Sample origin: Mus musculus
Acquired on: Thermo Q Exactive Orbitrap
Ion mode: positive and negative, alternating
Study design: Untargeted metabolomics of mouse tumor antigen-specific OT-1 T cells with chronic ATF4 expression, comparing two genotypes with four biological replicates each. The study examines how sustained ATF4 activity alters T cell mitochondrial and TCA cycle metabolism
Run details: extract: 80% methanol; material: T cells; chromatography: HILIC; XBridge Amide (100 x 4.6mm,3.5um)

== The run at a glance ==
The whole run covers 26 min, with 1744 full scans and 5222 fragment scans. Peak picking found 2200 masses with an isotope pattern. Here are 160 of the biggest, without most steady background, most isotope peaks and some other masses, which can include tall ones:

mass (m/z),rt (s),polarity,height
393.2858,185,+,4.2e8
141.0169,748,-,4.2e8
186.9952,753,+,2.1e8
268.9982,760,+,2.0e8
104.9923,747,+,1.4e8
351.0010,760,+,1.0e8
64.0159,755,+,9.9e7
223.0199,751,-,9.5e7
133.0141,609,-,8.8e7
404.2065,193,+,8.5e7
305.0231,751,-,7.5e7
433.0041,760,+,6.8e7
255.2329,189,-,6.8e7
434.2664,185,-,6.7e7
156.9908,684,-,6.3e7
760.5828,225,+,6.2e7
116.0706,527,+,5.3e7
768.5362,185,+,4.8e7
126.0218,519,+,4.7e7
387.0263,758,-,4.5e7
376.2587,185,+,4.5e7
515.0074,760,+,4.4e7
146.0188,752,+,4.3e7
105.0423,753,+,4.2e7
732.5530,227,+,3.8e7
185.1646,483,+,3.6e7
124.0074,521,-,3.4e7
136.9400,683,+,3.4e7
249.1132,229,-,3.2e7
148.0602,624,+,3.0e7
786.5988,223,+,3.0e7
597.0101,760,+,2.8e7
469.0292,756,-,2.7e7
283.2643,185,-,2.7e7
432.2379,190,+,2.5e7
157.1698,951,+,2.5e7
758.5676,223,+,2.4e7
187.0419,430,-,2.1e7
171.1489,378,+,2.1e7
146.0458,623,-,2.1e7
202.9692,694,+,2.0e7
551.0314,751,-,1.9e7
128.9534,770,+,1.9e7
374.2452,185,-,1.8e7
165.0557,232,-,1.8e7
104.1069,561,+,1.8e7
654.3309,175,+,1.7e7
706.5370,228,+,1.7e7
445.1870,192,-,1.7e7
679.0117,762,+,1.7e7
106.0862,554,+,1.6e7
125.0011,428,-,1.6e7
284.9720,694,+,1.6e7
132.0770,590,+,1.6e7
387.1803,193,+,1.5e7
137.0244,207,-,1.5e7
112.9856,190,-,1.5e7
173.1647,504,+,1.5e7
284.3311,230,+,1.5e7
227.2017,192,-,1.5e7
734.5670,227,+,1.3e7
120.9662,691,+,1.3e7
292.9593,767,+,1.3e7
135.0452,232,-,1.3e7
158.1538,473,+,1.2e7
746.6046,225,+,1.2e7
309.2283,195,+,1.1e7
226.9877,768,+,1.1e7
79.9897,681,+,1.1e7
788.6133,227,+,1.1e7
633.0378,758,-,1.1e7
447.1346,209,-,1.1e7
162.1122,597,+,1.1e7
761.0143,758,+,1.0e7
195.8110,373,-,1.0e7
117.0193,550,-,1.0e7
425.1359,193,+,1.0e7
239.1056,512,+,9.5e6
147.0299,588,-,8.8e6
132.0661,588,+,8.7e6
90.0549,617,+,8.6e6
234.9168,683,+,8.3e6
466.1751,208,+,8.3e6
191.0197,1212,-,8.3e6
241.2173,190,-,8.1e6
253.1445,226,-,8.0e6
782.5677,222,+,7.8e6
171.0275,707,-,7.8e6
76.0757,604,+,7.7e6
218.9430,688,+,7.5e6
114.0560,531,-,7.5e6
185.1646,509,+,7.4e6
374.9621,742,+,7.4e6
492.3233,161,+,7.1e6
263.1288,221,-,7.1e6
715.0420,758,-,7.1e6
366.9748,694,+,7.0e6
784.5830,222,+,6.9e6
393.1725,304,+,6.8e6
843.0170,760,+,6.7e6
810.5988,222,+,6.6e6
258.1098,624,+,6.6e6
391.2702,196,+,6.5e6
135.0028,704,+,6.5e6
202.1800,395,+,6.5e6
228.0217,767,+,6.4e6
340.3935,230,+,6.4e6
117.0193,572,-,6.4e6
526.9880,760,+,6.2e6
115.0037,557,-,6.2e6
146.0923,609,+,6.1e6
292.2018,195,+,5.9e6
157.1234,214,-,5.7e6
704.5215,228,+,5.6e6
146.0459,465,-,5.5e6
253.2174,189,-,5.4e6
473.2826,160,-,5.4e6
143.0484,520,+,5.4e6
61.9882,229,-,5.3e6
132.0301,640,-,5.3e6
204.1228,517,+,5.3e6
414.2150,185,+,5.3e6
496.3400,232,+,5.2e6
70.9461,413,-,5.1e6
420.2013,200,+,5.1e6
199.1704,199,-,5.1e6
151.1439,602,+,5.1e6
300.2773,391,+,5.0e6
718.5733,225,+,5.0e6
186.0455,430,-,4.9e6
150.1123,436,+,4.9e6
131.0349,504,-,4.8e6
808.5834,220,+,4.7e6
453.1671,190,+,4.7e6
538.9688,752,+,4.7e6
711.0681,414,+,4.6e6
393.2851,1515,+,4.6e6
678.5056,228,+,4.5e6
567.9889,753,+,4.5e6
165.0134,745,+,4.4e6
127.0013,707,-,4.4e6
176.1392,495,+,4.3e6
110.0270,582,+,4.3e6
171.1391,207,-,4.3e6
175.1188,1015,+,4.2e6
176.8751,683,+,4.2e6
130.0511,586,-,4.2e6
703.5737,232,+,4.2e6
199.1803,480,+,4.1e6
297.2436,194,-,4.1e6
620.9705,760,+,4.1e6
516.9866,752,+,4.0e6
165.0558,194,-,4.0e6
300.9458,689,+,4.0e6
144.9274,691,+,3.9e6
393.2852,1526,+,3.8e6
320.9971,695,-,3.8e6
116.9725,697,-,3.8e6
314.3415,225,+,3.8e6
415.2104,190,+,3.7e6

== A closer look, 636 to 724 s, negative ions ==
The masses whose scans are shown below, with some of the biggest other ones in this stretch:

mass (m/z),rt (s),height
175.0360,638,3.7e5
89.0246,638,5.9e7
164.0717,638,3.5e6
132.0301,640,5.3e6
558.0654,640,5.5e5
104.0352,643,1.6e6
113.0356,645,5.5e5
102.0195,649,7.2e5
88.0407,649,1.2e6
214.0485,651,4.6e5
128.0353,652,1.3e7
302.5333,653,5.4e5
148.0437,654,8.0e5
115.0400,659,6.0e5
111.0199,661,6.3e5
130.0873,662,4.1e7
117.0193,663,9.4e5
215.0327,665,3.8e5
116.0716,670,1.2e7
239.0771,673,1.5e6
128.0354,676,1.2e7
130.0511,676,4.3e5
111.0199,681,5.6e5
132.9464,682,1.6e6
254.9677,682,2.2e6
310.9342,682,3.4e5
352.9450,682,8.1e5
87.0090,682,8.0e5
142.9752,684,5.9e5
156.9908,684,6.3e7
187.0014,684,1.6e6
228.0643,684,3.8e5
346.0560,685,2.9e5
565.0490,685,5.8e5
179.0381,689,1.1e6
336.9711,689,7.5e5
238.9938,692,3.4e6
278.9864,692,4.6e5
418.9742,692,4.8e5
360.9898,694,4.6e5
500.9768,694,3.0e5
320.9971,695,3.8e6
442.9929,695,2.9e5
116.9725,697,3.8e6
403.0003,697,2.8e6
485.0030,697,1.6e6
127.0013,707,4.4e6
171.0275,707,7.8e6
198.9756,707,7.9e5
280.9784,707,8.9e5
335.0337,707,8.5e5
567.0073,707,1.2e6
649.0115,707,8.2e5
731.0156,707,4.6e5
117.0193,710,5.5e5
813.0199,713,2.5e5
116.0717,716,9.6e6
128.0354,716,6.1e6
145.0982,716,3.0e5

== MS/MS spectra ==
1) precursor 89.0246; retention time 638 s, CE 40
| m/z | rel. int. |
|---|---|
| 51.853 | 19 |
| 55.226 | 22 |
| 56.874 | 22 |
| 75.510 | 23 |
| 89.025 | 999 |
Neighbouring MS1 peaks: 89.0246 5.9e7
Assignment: The ion is C3H5O3-. May be an in-source fragment.

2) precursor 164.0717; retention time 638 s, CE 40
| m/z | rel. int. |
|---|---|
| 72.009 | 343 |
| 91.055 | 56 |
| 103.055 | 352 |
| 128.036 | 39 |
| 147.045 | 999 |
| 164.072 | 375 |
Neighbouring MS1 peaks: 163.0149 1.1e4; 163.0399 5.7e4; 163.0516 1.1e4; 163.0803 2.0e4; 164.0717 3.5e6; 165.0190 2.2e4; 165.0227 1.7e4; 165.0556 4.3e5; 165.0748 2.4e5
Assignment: Fragment formulas: 147.045 C9H7O2-, 103.055 C8H7-. [M-H]- of C9H11NO2, probably Phenylalanine, NC(Cc1ccccc1)C(=O)O. (p = 0.74). Likely class: Carboxylic acids and derivatives.
Structure candidates for C9H11NO2 [M-H]-, most likely first: Phenylalanine, NC(Cc1ccccc1)C(=O)O (0.74) | not listed (0.26)

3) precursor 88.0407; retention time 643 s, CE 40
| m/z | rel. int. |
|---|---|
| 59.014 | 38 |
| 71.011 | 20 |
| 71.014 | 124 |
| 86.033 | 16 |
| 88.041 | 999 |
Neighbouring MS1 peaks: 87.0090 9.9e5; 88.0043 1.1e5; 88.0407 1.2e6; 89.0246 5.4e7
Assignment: Assigned product ions: 71.014 C3H3O2-, 59.014 C2H3O2-. Tentative composition C3H6NO2-. May be an in-source fragment. (p = 0.87)

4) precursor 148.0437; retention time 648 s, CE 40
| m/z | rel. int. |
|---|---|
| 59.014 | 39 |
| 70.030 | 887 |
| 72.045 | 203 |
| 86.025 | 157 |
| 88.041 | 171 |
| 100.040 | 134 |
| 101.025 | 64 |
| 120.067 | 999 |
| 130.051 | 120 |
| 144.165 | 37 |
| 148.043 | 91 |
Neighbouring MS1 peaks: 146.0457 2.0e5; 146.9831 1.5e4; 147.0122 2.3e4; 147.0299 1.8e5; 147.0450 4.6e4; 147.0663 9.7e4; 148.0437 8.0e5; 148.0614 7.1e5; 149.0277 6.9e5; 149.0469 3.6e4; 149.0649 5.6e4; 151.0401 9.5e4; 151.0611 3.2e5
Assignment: Assigned product ions: 88.041 C3H6NO2-, 72.045 C3H6NO-, 70.030 C3H4NO-. The ion is C5H10NO2S-. (p = 0.94) Likely class: Carboxylic acids and derivatives.

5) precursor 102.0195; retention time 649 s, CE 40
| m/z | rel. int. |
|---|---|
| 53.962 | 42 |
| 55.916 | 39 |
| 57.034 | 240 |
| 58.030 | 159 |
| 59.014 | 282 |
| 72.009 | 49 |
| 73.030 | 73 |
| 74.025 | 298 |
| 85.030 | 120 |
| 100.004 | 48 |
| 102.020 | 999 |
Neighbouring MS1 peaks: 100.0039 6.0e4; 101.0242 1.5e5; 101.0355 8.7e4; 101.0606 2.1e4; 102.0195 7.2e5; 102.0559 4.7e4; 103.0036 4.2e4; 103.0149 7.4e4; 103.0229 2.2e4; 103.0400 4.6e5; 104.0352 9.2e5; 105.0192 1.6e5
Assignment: Fragments: 74.025 C2H4NO2-, 72.009 C2H2NO2-, 59.014 C2H3O2-, 58.030 C2H4NO-. Tentatively N-formylglycine, O=CNCC(=O)O (C3H5NO3, [M-H]-). (p = 0.70). Likely class: Carboxylic acids and derivatives.
Structure candidates for C3H5NO3 [M-H]-, most likely first: N-formylglycine, O=CNCC(=O)O (0.70) | not listed (0.30)

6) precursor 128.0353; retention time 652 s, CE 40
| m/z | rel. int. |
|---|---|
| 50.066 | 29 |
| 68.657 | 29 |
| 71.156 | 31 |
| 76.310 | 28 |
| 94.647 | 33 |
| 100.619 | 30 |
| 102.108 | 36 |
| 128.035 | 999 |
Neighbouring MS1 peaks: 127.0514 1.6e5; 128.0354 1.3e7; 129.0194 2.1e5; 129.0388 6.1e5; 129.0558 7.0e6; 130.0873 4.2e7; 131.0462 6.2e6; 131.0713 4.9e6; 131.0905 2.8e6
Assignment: The ion is C5H6NO3-. This scan alone may not settle the call.

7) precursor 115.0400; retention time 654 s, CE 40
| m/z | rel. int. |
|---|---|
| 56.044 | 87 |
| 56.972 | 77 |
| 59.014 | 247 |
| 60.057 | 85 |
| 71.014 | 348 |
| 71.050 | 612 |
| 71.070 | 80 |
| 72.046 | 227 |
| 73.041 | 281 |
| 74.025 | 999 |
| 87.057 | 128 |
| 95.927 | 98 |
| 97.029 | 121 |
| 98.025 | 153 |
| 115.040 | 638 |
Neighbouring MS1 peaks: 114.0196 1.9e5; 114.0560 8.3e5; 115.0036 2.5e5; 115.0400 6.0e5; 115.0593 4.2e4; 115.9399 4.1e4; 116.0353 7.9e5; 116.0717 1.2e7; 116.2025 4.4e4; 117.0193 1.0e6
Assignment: Assigned product ions: 97.029 C5H5O2-, 71.050 C4H7O-, 71.014 C3H3O2-, 59.014 C2H3O2-. The ion is C5H7O3-.

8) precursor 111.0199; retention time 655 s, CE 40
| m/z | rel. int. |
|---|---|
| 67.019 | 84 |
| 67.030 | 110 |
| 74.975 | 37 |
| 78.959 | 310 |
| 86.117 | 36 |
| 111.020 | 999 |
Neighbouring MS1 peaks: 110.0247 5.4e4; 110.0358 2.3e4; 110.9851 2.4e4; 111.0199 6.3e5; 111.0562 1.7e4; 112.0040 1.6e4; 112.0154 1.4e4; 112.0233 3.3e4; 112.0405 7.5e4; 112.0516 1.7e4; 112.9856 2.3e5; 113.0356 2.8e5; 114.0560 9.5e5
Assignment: The ion is C4H3N2O2-.

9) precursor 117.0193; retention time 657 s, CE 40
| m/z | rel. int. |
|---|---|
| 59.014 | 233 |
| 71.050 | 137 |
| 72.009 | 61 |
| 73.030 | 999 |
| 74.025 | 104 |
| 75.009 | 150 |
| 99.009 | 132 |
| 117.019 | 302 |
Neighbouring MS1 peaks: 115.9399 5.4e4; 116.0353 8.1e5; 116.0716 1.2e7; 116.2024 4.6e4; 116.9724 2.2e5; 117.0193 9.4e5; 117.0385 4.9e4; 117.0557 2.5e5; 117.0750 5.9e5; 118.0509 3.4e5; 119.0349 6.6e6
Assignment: Fragments: 73.030 C3H5O2-, 59.014 C2H3O2-. [M-H]- of C4H6O4, probably Succinic acid, O=C(O)CCC(=O)O. (p = 0.77) The spectrum may be mixed.
Structure candidates for C4H6O4 [M-H]-, most likely first: Succinic acid, O=C(O)CCC(=O)O (0.77) | not listed (0.23)

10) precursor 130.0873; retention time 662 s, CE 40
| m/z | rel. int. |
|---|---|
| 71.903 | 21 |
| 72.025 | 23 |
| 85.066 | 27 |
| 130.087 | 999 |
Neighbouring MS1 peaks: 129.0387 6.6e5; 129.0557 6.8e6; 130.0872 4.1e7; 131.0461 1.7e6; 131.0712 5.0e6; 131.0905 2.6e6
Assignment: The ion is C6H12NO2-.

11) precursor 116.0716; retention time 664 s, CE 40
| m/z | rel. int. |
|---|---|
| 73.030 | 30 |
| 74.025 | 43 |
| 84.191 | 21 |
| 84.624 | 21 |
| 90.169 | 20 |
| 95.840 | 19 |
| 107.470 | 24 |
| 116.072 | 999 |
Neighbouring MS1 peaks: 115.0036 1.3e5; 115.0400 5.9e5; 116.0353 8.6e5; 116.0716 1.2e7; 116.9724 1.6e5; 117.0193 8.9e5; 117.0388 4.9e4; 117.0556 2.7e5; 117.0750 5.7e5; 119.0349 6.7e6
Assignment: Peaks explained: 74.025 C2H4NO2-, 73.030 C3H5O2-. The ion is C5H10NO2-.

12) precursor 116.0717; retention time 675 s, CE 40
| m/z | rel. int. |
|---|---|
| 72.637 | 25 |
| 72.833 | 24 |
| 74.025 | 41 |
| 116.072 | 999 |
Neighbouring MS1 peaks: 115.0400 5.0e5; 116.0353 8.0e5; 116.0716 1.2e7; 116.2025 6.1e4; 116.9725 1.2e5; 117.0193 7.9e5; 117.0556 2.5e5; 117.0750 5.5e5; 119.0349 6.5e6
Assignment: The ion is C5H10NO2-. This scan alone may not settle the call.

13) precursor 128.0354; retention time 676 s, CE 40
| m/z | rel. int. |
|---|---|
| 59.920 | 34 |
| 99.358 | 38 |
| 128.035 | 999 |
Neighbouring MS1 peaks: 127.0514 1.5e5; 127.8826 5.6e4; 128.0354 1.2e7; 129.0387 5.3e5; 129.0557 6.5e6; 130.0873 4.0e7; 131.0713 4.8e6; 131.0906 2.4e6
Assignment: Tentative composition C5H6NO3-. May be an in-source fragment.

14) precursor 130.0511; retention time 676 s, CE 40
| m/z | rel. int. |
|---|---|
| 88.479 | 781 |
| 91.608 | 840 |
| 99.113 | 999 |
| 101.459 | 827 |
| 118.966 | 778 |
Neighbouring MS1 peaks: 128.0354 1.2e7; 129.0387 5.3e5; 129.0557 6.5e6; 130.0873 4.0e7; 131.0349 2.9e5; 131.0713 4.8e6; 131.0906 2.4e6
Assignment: Tentative composition C5H8NO3-. This ion alone may not settle the call. The spectrum may be mixed.

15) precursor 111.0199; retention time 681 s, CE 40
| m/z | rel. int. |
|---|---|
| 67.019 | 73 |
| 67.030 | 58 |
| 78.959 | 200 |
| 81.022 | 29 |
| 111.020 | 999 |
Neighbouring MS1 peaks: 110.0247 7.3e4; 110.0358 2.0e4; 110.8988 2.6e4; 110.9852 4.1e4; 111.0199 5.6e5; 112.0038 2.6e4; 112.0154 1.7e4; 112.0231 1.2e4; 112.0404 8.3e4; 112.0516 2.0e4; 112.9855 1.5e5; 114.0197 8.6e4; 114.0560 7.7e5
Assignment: The ion is C4H3N2O2-.

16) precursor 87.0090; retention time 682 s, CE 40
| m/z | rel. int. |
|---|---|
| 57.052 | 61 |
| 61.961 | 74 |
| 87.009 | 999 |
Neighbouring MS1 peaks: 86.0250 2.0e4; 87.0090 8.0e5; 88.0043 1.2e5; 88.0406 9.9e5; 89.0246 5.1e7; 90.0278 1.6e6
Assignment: Tentative composition C3H3O3-. May be an in-source fragment.

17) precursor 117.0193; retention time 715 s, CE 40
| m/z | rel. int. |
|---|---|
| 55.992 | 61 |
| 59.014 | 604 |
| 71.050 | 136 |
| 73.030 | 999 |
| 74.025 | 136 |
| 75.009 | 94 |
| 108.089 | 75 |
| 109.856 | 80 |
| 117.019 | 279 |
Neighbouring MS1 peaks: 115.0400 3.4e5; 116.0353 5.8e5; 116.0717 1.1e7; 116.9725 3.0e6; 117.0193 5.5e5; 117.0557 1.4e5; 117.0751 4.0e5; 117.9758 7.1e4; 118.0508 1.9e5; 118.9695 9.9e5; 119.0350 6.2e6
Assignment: Assigned ions: 75.009 C2H3O3-, 73.030 C3H5O2-, 59.014 C2H3O2-. The ion is C4H5O4-. (p = 1.00)

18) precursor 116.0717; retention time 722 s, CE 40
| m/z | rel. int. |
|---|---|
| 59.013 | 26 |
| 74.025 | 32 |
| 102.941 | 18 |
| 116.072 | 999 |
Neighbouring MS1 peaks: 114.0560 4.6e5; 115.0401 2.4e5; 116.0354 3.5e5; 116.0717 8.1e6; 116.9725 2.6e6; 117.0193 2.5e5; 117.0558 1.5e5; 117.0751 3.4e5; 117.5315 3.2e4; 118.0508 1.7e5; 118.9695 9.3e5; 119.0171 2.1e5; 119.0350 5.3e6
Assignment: Fragments: 74.025 C2H4NO2-, 59.013 C2H3O2-. The ion is C5H10NO2-. (p = 0.99)

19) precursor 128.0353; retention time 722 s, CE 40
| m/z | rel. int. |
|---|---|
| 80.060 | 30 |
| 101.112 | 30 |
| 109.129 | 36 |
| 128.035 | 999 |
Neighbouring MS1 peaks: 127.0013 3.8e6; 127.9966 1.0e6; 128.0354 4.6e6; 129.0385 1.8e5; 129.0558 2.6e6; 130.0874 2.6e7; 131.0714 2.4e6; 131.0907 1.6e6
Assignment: Tentative composition C5H6NO3-.

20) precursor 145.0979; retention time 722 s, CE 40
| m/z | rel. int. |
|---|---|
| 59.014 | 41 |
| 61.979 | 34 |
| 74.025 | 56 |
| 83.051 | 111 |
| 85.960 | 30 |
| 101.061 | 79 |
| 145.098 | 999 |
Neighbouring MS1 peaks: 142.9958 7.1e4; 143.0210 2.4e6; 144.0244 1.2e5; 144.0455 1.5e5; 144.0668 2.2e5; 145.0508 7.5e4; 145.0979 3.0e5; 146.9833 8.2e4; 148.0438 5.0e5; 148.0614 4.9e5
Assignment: Fragment formulas: 101.061 C5H9O2-, 83.051 C5H7O-, 74.025 C2H4NO2-. Likely formula C6H14N2O2 ([M-H]-, ion C6H13N2O2-). (p = 0.96) Likely class: Carboxylic acids and derivatives.

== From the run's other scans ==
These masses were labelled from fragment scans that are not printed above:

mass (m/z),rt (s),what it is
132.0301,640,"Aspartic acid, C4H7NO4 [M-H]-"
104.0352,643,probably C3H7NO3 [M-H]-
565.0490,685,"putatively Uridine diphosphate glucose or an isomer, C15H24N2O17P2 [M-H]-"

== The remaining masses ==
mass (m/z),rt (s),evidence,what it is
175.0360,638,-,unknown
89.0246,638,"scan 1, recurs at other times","probably C3H5O3- (perhaps background, or a peak's tail)"
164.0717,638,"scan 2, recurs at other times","likely Phenylalanine, C9H11NO2 [M-H]- (perhaps background, or a peak's tail)"
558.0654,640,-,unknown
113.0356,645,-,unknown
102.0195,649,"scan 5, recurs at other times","tentatively N-formylglycine, C3H5NO3 [M-H]- (perhaps background, or a peak's tail)"
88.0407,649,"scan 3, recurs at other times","tentatively C3H6NO2- (perhaps background, or a peak's tail)"
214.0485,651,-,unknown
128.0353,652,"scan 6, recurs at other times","probably C5H6NO3- (perhaps background, or a peak's tail)"
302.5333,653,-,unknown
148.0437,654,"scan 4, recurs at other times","C5H10NO2S- (perhaps background, or a peak's tail)"
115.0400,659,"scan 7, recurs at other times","probably C5H7O3- (perhaps background, or a peak's tail)"
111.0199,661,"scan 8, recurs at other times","probably C4H3N2O2- (perhaps background, or a peak's tail)"
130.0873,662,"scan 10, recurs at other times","probably C6H12NO2- (perhaps background, or a peak's tail)"
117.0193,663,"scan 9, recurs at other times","likely Succinic acid, C4H6O4 [M-H]- (the spectrum may be mixed) (perhaps background, or a peak's tail)"
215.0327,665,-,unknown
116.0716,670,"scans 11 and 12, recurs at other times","probably C5H10NO2- (perhaps background, or a peak's tail)"
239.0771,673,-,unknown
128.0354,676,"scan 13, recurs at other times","tentatively C5H6NO3- (perhaps background, or a peak's tail)"
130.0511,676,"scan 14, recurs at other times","tentatively C5H8NO3- (the spectrum may be mixed) (perhaps background, or a peak's tail)"
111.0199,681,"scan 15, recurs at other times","probably C4H3N2O2- (perhaps background, or a peak's tail)"
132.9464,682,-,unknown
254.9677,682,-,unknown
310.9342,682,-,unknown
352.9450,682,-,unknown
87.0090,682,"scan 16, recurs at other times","tentatively C3H3O3- (perhaps background, or a peak's tail)"
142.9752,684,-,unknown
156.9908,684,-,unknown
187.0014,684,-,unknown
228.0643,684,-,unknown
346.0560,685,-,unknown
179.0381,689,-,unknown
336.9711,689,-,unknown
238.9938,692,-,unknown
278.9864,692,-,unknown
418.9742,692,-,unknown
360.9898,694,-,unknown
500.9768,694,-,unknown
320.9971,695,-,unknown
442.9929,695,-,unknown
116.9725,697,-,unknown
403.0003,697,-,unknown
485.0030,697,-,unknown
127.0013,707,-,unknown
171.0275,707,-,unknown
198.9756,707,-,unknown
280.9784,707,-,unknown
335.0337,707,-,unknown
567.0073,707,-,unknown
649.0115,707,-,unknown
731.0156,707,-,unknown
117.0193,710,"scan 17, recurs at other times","C4H5O4- (perhaps background, or a peak's tail)"
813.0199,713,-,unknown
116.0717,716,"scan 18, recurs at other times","C5H10NO2- (perhaps background, or a peak's tail)"
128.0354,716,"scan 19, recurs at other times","tentatively C5H6NO3- (perhaps background, or a peak's tail)"
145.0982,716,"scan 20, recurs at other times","probably C6H14N2O2 [M-H]- (perhaps background, or a peak's tail)"